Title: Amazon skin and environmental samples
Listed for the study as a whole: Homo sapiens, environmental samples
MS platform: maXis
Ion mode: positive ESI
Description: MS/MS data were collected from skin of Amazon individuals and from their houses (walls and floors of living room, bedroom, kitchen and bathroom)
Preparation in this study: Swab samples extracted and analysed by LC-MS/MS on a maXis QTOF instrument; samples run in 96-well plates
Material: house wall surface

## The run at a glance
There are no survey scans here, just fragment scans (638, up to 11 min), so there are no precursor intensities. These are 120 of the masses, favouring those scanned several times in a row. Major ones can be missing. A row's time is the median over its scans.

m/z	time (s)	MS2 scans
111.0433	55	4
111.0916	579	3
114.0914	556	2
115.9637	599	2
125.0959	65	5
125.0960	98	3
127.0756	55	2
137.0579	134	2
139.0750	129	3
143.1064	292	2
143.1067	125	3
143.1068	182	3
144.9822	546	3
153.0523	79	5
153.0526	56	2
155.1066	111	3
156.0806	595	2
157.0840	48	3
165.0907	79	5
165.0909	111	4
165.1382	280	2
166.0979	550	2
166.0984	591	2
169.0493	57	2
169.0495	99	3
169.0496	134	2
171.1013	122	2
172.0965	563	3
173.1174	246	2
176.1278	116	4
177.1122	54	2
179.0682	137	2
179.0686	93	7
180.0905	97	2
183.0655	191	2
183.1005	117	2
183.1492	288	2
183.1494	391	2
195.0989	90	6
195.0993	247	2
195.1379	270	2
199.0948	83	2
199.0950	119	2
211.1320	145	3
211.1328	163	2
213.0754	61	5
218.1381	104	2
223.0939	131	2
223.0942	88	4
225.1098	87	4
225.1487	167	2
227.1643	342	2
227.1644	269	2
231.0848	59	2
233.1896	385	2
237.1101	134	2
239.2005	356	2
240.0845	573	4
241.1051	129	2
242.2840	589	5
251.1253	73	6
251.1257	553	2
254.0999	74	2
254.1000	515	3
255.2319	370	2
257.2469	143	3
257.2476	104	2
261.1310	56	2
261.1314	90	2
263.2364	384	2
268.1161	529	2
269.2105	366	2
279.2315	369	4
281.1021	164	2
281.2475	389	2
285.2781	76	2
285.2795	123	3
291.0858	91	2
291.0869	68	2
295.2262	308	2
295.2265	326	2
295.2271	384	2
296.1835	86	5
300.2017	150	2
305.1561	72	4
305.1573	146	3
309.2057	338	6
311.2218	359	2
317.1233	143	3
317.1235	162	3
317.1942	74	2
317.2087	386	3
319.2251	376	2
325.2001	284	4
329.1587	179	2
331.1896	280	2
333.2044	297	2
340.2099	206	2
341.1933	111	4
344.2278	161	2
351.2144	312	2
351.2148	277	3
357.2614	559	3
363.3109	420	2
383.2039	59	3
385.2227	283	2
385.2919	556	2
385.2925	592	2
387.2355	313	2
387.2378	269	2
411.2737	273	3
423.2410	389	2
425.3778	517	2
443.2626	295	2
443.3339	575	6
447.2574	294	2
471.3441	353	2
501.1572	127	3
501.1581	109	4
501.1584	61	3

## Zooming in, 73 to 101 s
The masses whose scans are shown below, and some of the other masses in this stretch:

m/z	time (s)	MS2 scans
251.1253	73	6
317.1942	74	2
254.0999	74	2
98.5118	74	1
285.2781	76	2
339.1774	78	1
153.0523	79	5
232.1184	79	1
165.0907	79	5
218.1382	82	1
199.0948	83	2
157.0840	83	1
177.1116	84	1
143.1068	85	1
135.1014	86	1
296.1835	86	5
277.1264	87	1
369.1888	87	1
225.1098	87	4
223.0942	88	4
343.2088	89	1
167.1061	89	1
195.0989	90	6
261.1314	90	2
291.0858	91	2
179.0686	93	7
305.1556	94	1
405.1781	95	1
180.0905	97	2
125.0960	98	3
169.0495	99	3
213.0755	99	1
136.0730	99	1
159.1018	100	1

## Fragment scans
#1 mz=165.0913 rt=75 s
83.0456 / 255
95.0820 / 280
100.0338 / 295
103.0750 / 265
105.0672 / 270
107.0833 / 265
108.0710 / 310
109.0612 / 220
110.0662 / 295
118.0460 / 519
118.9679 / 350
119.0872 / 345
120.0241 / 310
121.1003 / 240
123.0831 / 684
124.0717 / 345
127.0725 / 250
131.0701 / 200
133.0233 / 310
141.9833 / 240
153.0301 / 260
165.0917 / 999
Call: C10H13O2+; most likely C10H12O2 as [M+H]+. No structure assigned. Some main peaks are unassigned, so the spectrum may be mixed.

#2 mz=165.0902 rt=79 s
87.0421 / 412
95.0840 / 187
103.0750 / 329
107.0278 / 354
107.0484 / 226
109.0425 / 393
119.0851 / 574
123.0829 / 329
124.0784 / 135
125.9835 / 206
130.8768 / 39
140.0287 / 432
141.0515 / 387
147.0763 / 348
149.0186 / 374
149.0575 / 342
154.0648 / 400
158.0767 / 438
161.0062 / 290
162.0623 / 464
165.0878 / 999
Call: Precursor loses CH2O2 to 119.0851, C6H6 to 87.0421. By mass alone: 119.0851 C9H11+.

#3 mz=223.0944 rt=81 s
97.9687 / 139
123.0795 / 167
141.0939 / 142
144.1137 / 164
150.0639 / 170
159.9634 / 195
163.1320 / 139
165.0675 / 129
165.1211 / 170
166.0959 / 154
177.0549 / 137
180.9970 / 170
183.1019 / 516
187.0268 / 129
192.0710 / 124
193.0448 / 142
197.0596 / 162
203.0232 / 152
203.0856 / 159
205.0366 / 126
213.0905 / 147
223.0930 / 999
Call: Tentative composition C10H16NaO4+.

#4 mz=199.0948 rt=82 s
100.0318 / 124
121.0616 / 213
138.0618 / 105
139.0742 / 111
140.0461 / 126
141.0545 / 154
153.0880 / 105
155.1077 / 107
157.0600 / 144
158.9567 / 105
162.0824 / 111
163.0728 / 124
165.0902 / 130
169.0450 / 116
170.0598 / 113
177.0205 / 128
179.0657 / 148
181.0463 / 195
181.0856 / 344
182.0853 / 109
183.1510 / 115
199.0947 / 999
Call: The ion is C8H16NaO4+. This ion alone may not settle the call.

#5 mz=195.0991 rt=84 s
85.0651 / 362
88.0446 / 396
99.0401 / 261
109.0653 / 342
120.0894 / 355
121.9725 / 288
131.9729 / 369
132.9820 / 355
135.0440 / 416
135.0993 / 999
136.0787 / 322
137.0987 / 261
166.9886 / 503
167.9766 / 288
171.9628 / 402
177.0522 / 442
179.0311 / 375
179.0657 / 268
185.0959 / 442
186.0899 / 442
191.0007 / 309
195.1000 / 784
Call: The ion is C9H16NaO3+. This ion alone may not settle the call. Some main peaks are unassigned, so the spectrum may be mixed.

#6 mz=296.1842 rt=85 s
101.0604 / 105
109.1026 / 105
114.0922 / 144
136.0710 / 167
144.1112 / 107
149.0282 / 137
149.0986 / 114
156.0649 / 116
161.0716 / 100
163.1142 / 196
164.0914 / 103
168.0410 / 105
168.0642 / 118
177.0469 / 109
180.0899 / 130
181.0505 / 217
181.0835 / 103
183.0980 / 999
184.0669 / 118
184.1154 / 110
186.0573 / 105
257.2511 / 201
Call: By mass alone: 114.0922 C6H12NO+, 101.0604 C5H9O2+.

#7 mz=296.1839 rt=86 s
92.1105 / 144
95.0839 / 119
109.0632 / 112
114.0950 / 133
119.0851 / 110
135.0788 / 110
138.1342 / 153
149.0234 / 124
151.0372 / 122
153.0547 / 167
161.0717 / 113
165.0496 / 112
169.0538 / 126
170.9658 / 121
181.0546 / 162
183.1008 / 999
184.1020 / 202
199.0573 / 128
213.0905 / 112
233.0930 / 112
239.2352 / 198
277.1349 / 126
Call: By mass alone: 119.0851 C9H11+.

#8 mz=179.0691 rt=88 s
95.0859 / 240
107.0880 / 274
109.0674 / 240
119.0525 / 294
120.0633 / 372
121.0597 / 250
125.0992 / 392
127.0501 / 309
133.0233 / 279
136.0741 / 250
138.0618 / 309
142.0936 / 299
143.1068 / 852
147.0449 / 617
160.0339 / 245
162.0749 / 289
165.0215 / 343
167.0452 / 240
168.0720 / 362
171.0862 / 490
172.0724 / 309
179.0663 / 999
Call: By mass alone: 95.0859 C7H11+.

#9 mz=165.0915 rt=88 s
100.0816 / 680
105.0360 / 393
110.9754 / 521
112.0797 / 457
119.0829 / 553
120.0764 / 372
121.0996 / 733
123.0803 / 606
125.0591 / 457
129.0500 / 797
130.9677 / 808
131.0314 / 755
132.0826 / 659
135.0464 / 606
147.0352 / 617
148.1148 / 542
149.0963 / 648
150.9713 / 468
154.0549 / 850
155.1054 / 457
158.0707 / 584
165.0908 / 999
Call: Tentative composition C10H13O2+. Some main peaks are unassigned, so the spectrum may be mixed.

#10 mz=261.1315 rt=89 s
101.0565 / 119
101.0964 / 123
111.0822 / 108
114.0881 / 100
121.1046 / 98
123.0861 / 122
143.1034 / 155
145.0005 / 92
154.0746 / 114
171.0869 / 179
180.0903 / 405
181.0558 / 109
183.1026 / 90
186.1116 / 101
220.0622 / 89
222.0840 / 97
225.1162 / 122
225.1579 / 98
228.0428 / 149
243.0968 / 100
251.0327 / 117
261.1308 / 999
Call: By mass alone: 171.0869 C6H11N4O2+, 101.0964 C6H13O+.

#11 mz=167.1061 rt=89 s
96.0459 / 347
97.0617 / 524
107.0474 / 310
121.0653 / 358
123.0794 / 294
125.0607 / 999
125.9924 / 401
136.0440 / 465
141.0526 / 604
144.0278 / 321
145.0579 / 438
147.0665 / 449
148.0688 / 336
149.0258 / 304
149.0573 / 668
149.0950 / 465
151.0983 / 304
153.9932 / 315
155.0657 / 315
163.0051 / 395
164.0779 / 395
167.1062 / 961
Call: Tentative composition C10H15O2+. Some main peaks are unassigned, so the spectrum may be mixed.

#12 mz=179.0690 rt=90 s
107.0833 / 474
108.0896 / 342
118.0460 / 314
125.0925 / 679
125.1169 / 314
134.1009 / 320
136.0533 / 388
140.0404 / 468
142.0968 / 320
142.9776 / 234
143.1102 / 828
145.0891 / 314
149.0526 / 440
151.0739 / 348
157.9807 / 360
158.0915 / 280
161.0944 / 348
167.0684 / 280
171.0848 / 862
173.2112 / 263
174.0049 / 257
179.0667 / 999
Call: Precursor loses CO to 151.0739.

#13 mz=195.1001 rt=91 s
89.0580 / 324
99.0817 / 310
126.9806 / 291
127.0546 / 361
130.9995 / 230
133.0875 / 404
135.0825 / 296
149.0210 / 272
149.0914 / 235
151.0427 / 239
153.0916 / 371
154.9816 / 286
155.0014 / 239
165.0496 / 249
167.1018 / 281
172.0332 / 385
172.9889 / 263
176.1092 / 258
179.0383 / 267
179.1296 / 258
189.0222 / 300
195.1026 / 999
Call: Unknown.

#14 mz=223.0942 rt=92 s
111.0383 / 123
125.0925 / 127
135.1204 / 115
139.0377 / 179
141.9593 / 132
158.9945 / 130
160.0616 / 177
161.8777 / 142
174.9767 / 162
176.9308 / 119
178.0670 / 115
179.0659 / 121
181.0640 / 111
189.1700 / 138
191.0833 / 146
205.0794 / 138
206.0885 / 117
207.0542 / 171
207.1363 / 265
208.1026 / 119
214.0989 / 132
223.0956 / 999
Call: Tentative composition C10H16NaO4+. A better scan would help confirm this. Some main peaks are unassigned, so the spectrum may be mixed.

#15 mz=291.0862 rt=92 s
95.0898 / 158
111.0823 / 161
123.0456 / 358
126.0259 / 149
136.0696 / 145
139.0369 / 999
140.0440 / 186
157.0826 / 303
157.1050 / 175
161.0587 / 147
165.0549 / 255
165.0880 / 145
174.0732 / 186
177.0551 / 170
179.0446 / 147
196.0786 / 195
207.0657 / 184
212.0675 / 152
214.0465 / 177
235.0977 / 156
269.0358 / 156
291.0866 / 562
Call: The ion is C15H15O6+. Some main peaks are unassigned, so the spectrum may be mixed.

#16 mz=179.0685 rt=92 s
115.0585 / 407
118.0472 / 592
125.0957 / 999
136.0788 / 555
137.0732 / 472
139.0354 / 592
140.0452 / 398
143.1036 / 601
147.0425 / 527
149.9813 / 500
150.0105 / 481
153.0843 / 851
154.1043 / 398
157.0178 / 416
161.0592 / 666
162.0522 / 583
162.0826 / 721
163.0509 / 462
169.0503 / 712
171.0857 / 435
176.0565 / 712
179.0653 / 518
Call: Precursor loses CH4O to 147.0425. By mass alone: 140.0452 C5H6N3O2+.

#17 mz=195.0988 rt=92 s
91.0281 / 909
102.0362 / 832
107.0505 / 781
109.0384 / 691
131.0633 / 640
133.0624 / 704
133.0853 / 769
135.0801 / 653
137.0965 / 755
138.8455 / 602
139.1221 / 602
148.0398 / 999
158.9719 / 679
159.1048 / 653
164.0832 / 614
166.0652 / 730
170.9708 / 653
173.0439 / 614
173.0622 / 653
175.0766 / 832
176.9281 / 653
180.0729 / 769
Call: No annotation.

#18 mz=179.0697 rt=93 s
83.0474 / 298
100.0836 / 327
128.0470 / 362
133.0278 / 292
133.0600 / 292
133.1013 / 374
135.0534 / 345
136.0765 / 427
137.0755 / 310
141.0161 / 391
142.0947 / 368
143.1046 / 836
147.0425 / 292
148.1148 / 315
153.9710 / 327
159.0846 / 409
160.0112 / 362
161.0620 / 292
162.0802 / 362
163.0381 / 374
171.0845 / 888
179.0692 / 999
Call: Tentative composition C10H11O3+. A better scan would help confirm this. Some main peaks are unassigned, so the spectrum may be mixed.

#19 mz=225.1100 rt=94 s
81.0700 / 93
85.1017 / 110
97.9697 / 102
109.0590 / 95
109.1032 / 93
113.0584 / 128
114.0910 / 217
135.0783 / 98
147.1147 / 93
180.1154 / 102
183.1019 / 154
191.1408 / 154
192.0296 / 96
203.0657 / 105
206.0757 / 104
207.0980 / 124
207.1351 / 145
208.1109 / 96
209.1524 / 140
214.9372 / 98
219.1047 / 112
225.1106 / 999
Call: Tentative composition C10H18NaO4+. A better scan would help confirm this.

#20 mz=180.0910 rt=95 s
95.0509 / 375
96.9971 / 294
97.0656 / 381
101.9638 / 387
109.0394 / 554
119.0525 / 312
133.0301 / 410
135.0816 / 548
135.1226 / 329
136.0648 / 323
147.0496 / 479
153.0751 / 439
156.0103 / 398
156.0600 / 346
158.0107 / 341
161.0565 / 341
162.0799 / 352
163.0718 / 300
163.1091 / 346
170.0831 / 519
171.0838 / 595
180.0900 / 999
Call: Precursor loses H2O to 162.0799. By mass alone: 109.0394 C5H5N2O+.

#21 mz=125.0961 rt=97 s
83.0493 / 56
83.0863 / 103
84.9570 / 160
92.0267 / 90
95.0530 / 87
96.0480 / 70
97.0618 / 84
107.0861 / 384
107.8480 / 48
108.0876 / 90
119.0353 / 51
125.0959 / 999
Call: The ion is C8H13O+. A better scan would help confirm this.

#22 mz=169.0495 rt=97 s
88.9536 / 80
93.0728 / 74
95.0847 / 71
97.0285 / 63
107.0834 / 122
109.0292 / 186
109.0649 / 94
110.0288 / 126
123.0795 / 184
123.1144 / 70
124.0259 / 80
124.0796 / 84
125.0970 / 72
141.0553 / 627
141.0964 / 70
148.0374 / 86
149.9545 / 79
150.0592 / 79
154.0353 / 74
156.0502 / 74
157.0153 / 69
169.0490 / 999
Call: Tentative composition C8H9O4+.

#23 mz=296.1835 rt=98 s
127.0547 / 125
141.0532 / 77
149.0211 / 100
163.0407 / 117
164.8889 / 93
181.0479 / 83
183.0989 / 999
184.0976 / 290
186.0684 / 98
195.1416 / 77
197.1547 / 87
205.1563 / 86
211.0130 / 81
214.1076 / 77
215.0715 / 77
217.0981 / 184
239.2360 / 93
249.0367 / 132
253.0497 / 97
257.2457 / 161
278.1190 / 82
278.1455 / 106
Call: Tentative composition C14H27NNaO4+.
Peaks:
127.0547: C10H7+
141.0532: C5H10NaO3+ loss of C9H17NO
181.0479: C7H10NaO4+ loss of C7H17N
183.0989: C8H16NaO3+ loss of C6H11NO
184.0976: C9H14NO3+
197.1547: C12H21O2+ loss of C2H6NNaO2
205.1563: C12H22NaO+ loss of C2H5NO3

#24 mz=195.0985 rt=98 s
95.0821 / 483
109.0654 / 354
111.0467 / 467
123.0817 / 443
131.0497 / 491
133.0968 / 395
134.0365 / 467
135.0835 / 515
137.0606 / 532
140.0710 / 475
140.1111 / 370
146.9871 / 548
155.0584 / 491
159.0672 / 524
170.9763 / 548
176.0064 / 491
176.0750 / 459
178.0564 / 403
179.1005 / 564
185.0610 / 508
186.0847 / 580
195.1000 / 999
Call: Tentative composition C9H16NaO3+. This ion alone may not settle the call. Some main peaks are unassigned, so the spectrum may be mixed.

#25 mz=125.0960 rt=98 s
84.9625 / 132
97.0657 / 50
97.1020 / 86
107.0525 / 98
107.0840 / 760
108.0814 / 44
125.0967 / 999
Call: The ion is C8H13O+. A better scan would help confirm this.

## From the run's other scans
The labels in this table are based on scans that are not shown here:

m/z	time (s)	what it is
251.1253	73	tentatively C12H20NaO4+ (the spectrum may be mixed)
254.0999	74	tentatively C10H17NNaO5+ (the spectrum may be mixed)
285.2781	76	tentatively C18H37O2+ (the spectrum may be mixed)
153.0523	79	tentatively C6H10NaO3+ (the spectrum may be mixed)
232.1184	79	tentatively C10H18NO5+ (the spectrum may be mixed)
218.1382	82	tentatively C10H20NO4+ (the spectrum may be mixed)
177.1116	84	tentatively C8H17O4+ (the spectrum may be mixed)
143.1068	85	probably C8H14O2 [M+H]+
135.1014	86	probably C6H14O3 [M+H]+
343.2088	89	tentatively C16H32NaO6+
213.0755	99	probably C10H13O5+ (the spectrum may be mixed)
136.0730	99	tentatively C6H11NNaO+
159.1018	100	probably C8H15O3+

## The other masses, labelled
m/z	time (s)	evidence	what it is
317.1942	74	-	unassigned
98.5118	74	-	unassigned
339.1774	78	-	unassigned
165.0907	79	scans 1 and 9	probably C10H12O2 [M+H]+ (the spectrum may be mixed)
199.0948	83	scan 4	probably C8H16NaO4+
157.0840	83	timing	probably [M+Na]+ of the molecule that gives 135.1014 (C6H14O3)
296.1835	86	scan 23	tentatively C14H27NNaO4+
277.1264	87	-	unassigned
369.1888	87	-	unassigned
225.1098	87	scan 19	tentatively C10H18NaO4+
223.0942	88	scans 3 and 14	tentatively C10H16NaO4+
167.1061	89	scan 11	tentatively C10H15O2+ (the spectrum may be mixed)
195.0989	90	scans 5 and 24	probably C9H16NaO3+ (the spectrum may be mixed)
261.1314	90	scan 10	unassigned
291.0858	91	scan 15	probably C15H15O6+ (the spectrum may be mixed)
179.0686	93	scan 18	tentatively C10H11O3+ (the spectrum may be mixed)
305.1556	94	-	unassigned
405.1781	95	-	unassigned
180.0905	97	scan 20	unassigned
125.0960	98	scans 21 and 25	probably C8H13O+
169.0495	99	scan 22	tentatively C8H9O4+

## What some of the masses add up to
- At 86 s, 2 masses probably come from one molecule, C6H14O3: 135.1014 [M+H]+ and 157.0840 [M+Na]+.